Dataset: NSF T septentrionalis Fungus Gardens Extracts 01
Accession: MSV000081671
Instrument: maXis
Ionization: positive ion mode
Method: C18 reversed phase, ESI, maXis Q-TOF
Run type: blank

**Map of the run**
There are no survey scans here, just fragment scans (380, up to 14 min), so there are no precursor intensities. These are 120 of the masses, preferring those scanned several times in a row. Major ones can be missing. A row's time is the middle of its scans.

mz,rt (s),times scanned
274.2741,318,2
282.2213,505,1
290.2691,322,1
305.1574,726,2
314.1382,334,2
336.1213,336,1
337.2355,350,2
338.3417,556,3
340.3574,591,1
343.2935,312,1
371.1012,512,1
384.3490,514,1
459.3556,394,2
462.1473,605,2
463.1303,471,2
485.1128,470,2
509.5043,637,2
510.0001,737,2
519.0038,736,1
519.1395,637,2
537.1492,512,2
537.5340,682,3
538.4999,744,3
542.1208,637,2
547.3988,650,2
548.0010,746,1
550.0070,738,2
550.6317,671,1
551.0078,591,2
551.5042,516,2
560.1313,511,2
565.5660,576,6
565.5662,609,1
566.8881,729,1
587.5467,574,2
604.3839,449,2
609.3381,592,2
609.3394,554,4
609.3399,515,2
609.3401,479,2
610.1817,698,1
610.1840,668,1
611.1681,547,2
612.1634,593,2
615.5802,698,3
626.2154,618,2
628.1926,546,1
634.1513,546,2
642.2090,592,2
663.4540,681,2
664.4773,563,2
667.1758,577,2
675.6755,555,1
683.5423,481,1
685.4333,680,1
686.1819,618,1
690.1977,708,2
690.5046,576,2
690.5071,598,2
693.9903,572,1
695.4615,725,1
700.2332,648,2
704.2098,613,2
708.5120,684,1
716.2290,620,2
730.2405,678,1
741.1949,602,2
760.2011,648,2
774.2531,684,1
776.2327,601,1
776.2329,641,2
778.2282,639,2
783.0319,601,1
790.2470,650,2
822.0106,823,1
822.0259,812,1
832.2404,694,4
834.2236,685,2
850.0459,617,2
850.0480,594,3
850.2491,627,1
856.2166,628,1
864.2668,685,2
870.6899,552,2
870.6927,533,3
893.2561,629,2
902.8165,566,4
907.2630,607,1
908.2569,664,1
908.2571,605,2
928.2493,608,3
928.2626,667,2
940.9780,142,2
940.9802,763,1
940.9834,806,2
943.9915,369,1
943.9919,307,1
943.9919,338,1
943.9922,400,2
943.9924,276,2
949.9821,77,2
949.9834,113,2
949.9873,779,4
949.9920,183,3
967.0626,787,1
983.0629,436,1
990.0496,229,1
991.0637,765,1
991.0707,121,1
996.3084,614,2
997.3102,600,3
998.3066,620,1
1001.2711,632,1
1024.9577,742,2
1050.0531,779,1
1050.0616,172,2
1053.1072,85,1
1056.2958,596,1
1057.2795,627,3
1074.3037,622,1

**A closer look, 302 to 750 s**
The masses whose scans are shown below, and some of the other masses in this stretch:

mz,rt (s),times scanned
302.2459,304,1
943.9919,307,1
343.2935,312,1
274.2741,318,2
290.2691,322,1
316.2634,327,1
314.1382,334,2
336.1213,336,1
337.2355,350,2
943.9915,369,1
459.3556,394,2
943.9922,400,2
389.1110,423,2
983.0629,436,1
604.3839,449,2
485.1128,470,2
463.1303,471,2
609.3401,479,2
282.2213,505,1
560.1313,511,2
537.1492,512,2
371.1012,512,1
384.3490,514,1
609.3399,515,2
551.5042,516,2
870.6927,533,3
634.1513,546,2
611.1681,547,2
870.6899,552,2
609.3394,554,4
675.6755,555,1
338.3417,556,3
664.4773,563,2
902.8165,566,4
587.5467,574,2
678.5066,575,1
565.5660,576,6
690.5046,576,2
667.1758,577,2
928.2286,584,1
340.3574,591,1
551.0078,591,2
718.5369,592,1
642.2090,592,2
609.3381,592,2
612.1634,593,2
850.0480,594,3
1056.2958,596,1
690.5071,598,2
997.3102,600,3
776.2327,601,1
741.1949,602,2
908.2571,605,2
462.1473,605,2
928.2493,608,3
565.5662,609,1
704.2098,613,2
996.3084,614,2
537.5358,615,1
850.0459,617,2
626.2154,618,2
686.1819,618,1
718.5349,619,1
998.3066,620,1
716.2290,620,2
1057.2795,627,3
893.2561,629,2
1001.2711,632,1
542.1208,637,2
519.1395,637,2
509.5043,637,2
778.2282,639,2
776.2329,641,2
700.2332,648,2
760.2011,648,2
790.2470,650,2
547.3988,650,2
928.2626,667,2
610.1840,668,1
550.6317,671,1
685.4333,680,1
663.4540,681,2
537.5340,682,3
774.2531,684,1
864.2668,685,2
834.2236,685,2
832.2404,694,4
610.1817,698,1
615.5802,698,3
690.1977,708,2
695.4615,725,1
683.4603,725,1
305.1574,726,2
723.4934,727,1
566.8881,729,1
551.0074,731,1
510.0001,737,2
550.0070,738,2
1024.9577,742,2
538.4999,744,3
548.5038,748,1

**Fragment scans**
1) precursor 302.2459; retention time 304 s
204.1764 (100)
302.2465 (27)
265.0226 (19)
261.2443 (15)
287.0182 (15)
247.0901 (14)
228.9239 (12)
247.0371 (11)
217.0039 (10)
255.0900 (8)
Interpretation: Ion formula C20H32NO+; adduct and structure open. This scan alone may not settle the call.

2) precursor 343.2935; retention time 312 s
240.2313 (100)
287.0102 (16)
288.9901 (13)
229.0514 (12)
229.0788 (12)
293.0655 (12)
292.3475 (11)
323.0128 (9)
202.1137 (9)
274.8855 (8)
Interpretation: Ion formula C19H39N2O3+; adduct and structure open. Class: Carboxylic acids and derivatives. This scan alone may not settle the call.
Peak formulas, by exact mass: 240.2313 C15H30NO+ (loss of C4H9NO2)

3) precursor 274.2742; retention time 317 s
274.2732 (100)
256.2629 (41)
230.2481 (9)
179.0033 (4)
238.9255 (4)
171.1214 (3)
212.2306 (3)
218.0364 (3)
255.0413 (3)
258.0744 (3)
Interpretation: Ion formula C16H36NO2+; adduct and structure open.
Peak formulas, by exact mass: 230.2481 C14H32NO+ (loss of C2H4O); 256.2629 C16H34NO+ (loss of H2O); 274.2732 precursor

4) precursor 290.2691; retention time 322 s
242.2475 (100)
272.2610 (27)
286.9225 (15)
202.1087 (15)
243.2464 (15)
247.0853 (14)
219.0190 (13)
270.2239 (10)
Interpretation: Tentative composition C16H36NO3+. This scan alone may not settle the call.
Peak formulas, by exact mass: 242.2475 C15H32NO+ (loss of CH4O2)

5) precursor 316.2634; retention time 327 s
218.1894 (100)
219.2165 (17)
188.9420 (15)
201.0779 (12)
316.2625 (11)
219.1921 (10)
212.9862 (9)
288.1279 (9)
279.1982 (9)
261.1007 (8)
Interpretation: Ion formula C21H34NO+; adduct and structure open. This scan alone may not settle the call.
Peak formulas, by exact mass: 218.1894 C15H24N+ (loss of C6H10O); 316.2625 precursor

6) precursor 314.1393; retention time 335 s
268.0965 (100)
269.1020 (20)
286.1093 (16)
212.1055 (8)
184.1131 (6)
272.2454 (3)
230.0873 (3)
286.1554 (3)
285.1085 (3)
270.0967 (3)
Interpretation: [M+H]+ of C18H19NO4, probably Coumarin 314, CCOC(=O)c1cc2cc3c4c(c2oc1=O)CCCN4CCC3. Class: Coumarins and derivatives. This scan alone may not settle the call.
Ranked candidates for C18H19NO4 [M+H]+: Coumarin 314, CCOC(=O)c1cc2cc3c4c(c2oc1=O)CCCN4CCC3, p=0.80; other, p=0.20
Peak formulas, by exact mass: 268.0965 C16H14NO3+ (loss of C2H6O)

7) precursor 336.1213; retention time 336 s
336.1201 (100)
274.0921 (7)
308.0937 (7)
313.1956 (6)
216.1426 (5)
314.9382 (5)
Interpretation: Comes out with scan 6, and together they fit one molecule, C18H19NO4, as [M+H]+ there and [M+Na]+ here. That would make the ion C18H19NNaO4+.

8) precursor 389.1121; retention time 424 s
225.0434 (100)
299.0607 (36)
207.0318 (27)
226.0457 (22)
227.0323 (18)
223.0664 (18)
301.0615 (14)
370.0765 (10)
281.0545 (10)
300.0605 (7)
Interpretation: Reads as siloxane background ion.

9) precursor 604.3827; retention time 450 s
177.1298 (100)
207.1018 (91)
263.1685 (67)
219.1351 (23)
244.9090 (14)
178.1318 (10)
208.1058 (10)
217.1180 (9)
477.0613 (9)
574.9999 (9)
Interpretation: Tentative composition C34H54NO8+.

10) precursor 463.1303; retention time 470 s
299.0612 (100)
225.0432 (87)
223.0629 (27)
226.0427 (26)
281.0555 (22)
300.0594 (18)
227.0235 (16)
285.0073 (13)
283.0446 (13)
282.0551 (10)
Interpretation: Reads as siloxane background ion.

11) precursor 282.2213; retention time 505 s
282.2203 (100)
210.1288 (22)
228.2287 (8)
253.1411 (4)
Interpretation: Tentative composition C20H28N+.

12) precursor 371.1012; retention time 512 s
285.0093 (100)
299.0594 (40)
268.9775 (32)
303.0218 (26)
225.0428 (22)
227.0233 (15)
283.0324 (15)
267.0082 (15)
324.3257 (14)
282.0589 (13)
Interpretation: Reads as siloxane background ion. This scan alone may not settle the call.

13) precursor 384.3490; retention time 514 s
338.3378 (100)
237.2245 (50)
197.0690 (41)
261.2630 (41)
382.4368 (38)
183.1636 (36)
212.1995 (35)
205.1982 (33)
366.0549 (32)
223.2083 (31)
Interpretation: Tentative composition C23H46NO3+. This scan alone may not settle the call.

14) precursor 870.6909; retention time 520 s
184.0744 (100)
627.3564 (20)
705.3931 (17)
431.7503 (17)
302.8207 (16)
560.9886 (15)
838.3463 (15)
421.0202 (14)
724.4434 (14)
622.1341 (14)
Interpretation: [M+H]+ of PC 42:2, C50H96NO8P (rule-based lipid annotation).

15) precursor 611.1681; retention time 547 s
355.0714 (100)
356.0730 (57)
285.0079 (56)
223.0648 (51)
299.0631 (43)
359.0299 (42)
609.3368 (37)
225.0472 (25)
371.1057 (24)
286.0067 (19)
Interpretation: Reads as siloxane background ion.

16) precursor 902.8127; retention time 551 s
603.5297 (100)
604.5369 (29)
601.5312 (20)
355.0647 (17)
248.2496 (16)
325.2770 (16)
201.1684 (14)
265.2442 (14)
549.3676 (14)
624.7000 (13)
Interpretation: triacylglycerol; TG 54:3; C57H104O6; [M+NH4]+.
Peak formulas, by exact mass: 325.2770 C23H35N+•

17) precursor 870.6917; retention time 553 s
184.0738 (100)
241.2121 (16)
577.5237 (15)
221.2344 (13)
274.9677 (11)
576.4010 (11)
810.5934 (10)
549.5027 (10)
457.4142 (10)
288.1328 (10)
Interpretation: [M+H]+ of PC 42:2, C50H96NO8P (rule-based lipid annotation).
Peak formulas, by exact mass: 184.0738 C5H15NO4P+; 576.4010 C30H59NO7P+

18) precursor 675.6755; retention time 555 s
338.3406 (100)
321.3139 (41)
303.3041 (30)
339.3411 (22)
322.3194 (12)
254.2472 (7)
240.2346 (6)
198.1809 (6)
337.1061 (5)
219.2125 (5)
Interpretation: Tentative composition C44H87N2O2+. This ion alone may not settle the call.
Peak formulas, by exact mass: 254.2472 C16H32NO+; 303.3041 C22H39+; 321.3139 C22H41O+; 338.3406 C22H44NO+

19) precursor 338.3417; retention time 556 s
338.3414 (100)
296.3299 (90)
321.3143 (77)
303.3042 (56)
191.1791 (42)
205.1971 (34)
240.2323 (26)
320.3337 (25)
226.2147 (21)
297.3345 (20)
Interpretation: A weak lead: FA 22:1 amide, C22H43NO, [M+H]+.

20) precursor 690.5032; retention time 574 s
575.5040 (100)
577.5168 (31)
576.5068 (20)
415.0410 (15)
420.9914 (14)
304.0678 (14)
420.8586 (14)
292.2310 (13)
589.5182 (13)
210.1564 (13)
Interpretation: Tentative composition C37H73NO8P+. This scan alone may not settle the call.

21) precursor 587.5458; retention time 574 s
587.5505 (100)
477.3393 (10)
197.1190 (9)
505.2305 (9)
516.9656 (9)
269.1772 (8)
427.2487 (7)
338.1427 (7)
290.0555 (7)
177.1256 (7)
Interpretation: Tentative composition C36H72N2NaO2+. This ion alone may not settle the call.

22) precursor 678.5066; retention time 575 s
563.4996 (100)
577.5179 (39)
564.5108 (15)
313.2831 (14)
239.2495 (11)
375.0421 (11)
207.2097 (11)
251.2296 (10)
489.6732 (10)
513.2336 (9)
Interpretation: Ion formula C36H73NO8P+; adduct and structure open.

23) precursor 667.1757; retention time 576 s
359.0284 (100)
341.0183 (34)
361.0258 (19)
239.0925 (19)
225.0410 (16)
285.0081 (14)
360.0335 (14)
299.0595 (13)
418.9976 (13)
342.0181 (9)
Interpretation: Reads as siloxane background ion.

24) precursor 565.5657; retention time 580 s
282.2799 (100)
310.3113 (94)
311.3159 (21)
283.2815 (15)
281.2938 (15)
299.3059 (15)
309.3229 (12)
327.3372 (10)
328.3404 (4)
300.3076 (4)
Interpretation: [M+H]+ of C36H72N2O2; probably N-[2-(hexadecanoylamino)ethyl]octadecanamide, CCCCCCCCCCCCCCCCCC(=O)NCCNC(=O)CCCCCCCCCCCCCCC or a near isomer. Class: Fatty Acyls.
Peak formulas, by exact mass: 281.2938 C18H37N2+; 282.2799 C18H36NO+; 299.3059 C18H39N2O+; 310.3113 C20H40NO+; 327.3372 C20H43N2O+

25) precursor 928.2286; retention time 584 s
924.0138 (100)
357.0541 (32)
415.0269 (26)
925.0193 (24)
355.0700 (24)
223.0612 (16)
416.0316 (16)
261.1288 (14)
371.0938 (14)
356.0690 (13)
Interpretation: Reads as siloxane background ion. This scan alone may not settle the call.

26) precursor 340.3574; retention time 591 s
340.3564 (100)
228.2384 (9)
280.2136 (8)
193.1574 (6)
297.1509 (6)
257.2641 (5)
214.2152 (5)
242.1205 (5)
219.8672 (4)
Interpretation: Ion formula C22H46NO+; adduct and structure open. This scan alone may not settle the call.

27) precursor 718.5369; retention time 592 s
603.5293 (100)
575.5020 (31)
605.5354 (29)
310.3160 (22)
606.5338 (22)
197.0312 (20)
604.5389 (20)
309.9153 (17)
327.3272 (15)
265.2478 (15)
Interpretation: Tentative composition C39H77NO8P+.

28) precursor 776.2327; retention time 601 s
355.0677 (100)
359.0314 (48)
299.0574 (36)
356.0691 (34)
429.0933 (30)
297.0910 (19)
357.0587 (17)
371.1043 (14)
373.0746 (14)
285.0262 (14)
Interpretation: Reads as siloxane background ion. This scan alone may not settle the call.

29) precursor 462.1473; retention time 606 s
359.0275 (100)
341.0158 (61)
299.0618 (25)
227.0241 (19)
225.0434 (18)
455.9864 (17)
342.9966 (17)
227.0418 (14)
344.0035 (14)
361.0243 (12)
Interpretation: Reads as siloxane background ion. This scan alone may not settle the call.

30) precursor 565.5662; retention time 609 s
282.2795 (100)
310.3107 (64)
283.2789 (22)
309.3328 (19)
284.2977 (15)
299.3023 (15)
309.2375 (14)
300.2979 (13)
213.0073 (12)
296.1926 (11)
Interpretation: Ion formula C36H73N2O2+; adduct and structure open.
Ranked candidates for C36H72N2O2 [M+H]+: N-[2-(hexadecanoylamino)ethyl]octadecanamide, CCCCCCCCCCCCCCCCCC(=O)NCCNC(=O)CCCCCCCCCCCCCCC, p=0.21; N-[4-(hexadecanoylamino)butyl]hexadecanamide, CCCCCCCCCCCCCCCC(=O)NCCCCNC(=O)CCCCCCCCCCCCCCC, p=0.05; other, p=0.74
Peak formulas, by exact mass: 282.2795 C18H36NO+; 310.3107 C20H40NO+

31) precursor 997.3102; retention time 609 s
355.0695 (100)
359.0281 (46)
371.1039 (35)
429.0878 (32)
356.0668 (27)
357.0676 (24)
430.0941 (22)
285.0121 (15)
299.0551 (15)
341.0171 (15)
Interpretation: Reads as siloxane background ion.

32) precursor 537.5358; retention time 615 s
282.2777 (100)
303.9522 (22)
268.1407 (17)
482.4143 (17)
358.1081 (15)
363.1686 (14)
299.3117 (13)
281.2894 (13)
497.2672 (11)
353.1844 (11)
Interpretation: Tentative composition C34H69N2O2+.

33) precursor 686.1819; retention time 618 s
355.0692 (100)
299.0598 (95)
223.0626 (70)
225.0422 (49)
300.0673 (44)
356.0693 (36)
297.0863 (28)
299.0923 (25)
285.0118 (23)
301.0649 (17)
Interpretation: Reads as siloxane background ion.

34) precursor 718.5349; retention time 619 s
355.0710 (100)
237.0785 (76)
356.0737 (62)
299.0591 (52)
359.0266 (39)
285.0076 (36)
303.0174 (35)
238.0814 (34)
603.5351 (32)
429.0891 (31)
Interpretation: Tentative composition C39H77NO8P+. This scan alone may not settle the call.

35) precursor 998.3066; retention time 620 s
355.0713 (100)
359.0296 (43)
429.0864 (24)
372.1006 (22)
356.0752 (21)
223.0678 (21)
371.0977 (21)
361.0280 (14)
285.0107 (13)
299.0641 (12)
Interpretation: Reads as siloxane background ion.

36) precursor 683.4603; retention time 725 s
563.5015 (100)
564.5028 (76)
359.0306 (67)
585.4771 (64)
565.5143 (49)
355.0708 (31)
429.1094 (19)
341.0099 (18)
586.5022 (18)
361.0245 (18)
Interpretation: Probably PA 33:1, C36H69O8P, as [M+Na]+.

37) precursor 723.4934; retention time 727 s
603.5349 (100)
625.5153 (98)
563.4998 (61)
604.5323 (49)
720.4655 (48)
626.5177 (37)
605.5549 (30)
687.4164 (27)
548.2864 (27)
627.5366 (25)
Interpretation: Tentative composition C39H73NaO8P+.

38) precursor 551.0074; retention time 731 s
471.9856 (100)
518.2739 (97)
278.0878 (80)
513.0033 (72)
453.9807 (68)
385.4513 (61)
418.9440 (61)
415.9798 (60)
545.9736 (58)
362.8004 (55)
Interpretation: Reads as inorganic or metal-containing ion.

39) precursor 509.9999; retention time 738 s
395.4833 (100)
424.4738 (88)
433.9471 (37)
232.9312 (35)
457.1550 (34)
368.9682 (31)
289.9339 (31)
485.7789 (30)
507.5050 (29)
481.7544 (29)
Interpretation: Reads as inorganic or metal-containing ion.

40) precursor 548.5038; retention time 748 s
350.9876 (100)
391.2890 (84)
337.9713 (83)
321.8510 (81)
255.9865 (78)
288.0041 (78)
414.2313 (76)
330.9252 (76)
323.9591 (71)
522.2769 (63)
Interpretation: Reads as inorganic or metal-containing ion.

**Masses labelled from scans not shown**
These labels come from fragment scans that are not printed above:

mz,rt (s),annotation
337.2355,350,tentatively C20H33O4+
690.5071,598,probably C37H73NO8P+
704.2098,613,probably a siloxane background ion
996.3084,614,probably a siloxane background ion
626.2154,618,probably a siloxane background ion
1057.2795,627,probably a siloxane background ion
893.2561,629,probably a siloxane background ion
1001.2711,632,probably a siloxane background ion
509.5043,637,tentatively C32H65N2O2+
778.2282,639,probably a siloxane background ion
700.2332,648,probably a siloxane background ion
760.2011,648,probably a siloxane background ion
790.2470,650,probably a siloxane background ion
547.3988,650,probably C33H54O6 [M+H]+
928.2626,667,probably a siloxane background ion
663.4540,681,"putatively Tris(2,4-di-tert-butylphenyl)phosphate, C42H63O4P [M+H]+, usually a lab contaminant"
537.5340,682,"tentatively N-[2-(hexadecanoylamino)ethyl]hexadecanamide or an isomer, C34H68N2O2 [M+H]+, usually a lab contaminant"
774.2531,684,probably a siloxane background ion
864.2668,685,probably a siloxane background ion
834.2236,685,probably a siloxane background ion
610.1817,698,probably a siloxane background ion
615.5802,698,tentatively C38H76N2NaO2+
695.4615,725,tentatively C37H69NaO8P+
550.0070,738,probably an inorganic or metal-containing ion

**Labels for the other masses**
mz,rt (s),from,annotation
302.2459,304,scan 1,probably C20H32NO+
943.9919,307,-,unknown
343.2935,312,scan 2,probably C19H39N2O3+
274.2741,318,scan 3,C16H36NO2+
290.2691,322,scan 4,tentatively C16H36NO3+
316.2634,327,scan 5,probably C21H34NO+
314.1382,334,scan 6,"likely Coumarin 314, C18H19NO4 [M+H]+, usually a lab contaminant"
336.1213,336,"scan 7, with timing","probably [M+Na]+ of the molecule that gives 314.1382 (likely Coumarin 314), usually a lab contaminant"
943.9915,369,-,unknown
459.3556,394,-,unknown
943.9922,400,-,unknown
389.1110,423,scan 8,probably a siloxane background ion
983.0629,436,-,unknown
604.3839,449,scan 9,tentatively C34H54NO8+
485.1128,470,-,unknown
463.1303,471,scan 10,probably a siloxane background ion
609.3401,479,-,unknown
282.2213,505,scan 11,tentatively C20H28N+
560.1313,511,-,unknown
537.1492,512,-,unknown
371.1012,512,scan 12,probably a siloxane background ion
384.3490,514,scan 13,tentatively C23H46NO3+
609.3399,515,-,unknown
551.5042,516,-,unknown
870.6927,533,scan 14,"PC 42:2, C50H96NO8P [M+H]+"
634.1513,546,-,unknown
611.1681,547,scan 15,probably a siloxane background ion
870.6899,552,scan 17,"PC 42:2, C50H96NO8P [M+H]+"
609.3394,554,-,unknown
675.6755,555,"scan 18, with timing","probably [2M+H]+ of the molecule that gives 338.3417 (tentatively FA 22:1 amide), usually a lab contaminant"
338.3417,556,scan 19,"tentatively FA 22:1 amide, C22H43NO [M+H]+, usually a lab contaminant"
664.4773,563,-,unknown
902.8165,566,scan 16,"TG 54:3, C57H104O6 [M+NH4]+"
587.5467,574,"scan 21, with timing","probably [M+Na]+ of the molecule that gives 565.5660 (likely N-[2-(hexadecanoylamino)ethyl]octadecanamide or an isomer), usually a lab contaminant"
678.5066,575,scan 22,probably C36H73NO8P+
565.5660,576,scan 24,"likely N-[2-(hexadecanoylamino)ethyl]octadecanamide or an isomer, C36H72N2O2 [M+H]+, usually a lab contaminant"
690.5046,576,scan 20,tentatively C37H73NO8P+
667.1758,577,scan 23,probably a siloxane background ion
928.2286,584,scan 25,probably a siloxane background ion
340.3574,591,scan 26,probably C22H46NO+
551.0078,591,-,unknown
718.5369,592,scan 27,tentatively C39H77NO8P+
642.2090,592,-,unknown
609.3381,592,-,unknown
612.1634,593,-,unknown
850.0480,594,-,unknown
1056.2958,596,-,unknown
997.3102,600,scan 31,probably a siloxane background ion
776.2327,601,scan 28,probably a siloxane background ion
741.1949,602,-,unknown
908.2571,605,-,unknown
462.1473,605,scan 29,probably a siloxane background ion
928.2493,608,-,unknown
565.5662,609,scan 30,C36H73N2O2+
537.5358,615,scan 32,tentatively C34H69N2O2+
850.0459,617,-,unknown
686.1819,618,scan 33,probably a siloxane background ion
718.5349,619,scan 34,tentatively C39H77NO8P+
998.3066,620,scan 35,probably a siloxane background ion
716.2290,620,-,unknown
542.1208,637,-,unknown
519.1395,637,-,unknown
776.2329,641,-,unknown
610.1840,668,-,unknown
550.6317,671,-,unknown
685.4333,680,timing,"probably [M+Na]+ of the molecule that gives 663.4540 (putatively Tris(2,4-di-tert-butylphenyl)phosphate), usually a lab contaminant"
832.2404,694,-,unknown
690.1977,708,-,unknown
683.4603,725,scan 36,"likely PA 33:1, C36H69O8P [M+Na]+"
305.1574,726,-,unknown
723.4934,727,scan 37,tentatively C39H73NaO8P+
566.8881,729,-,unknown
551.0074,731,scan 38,probably an inorganic or metal-containing ion
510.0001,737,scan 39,probably an inorganic or metal-containing ion
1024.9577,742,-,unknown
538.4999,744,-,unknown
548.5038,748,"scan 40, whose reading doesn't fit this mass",unknown

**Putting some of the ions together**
- At 334 s, 2 masses probably come from one molecule, likely Coumarin 314 (C18H19NO4), usually a lab contaminant: 314.1382 [M+H]+ and 336.1213 [M+Na]+.
- At 556 s, 2 masses probably come from one molecule, tentatively FA 22:1 amide (C22H43NO), usually a lab contaminant: 338.3417 [M+H]+ and 675.6755 [2M+H]+.
- At 576 s, 2 masses probably come from one molecule, likely N-[2-(hexadecanoylamino)ethyl]octadecanamide or an isomer (C36H72N2O2), usually a lab contaminant: 565.5660 [M+H]+ and 587.5467 [M+Na]+.
- At 681 s, 2 masses probably come from one molecule, putatively Tris(2,4-di-tert-butylphenyl)phosphate (C42H63O4P), usually a lab contaminant: 663.4540 [M+H]+ and 685.4333 [M+Na]+.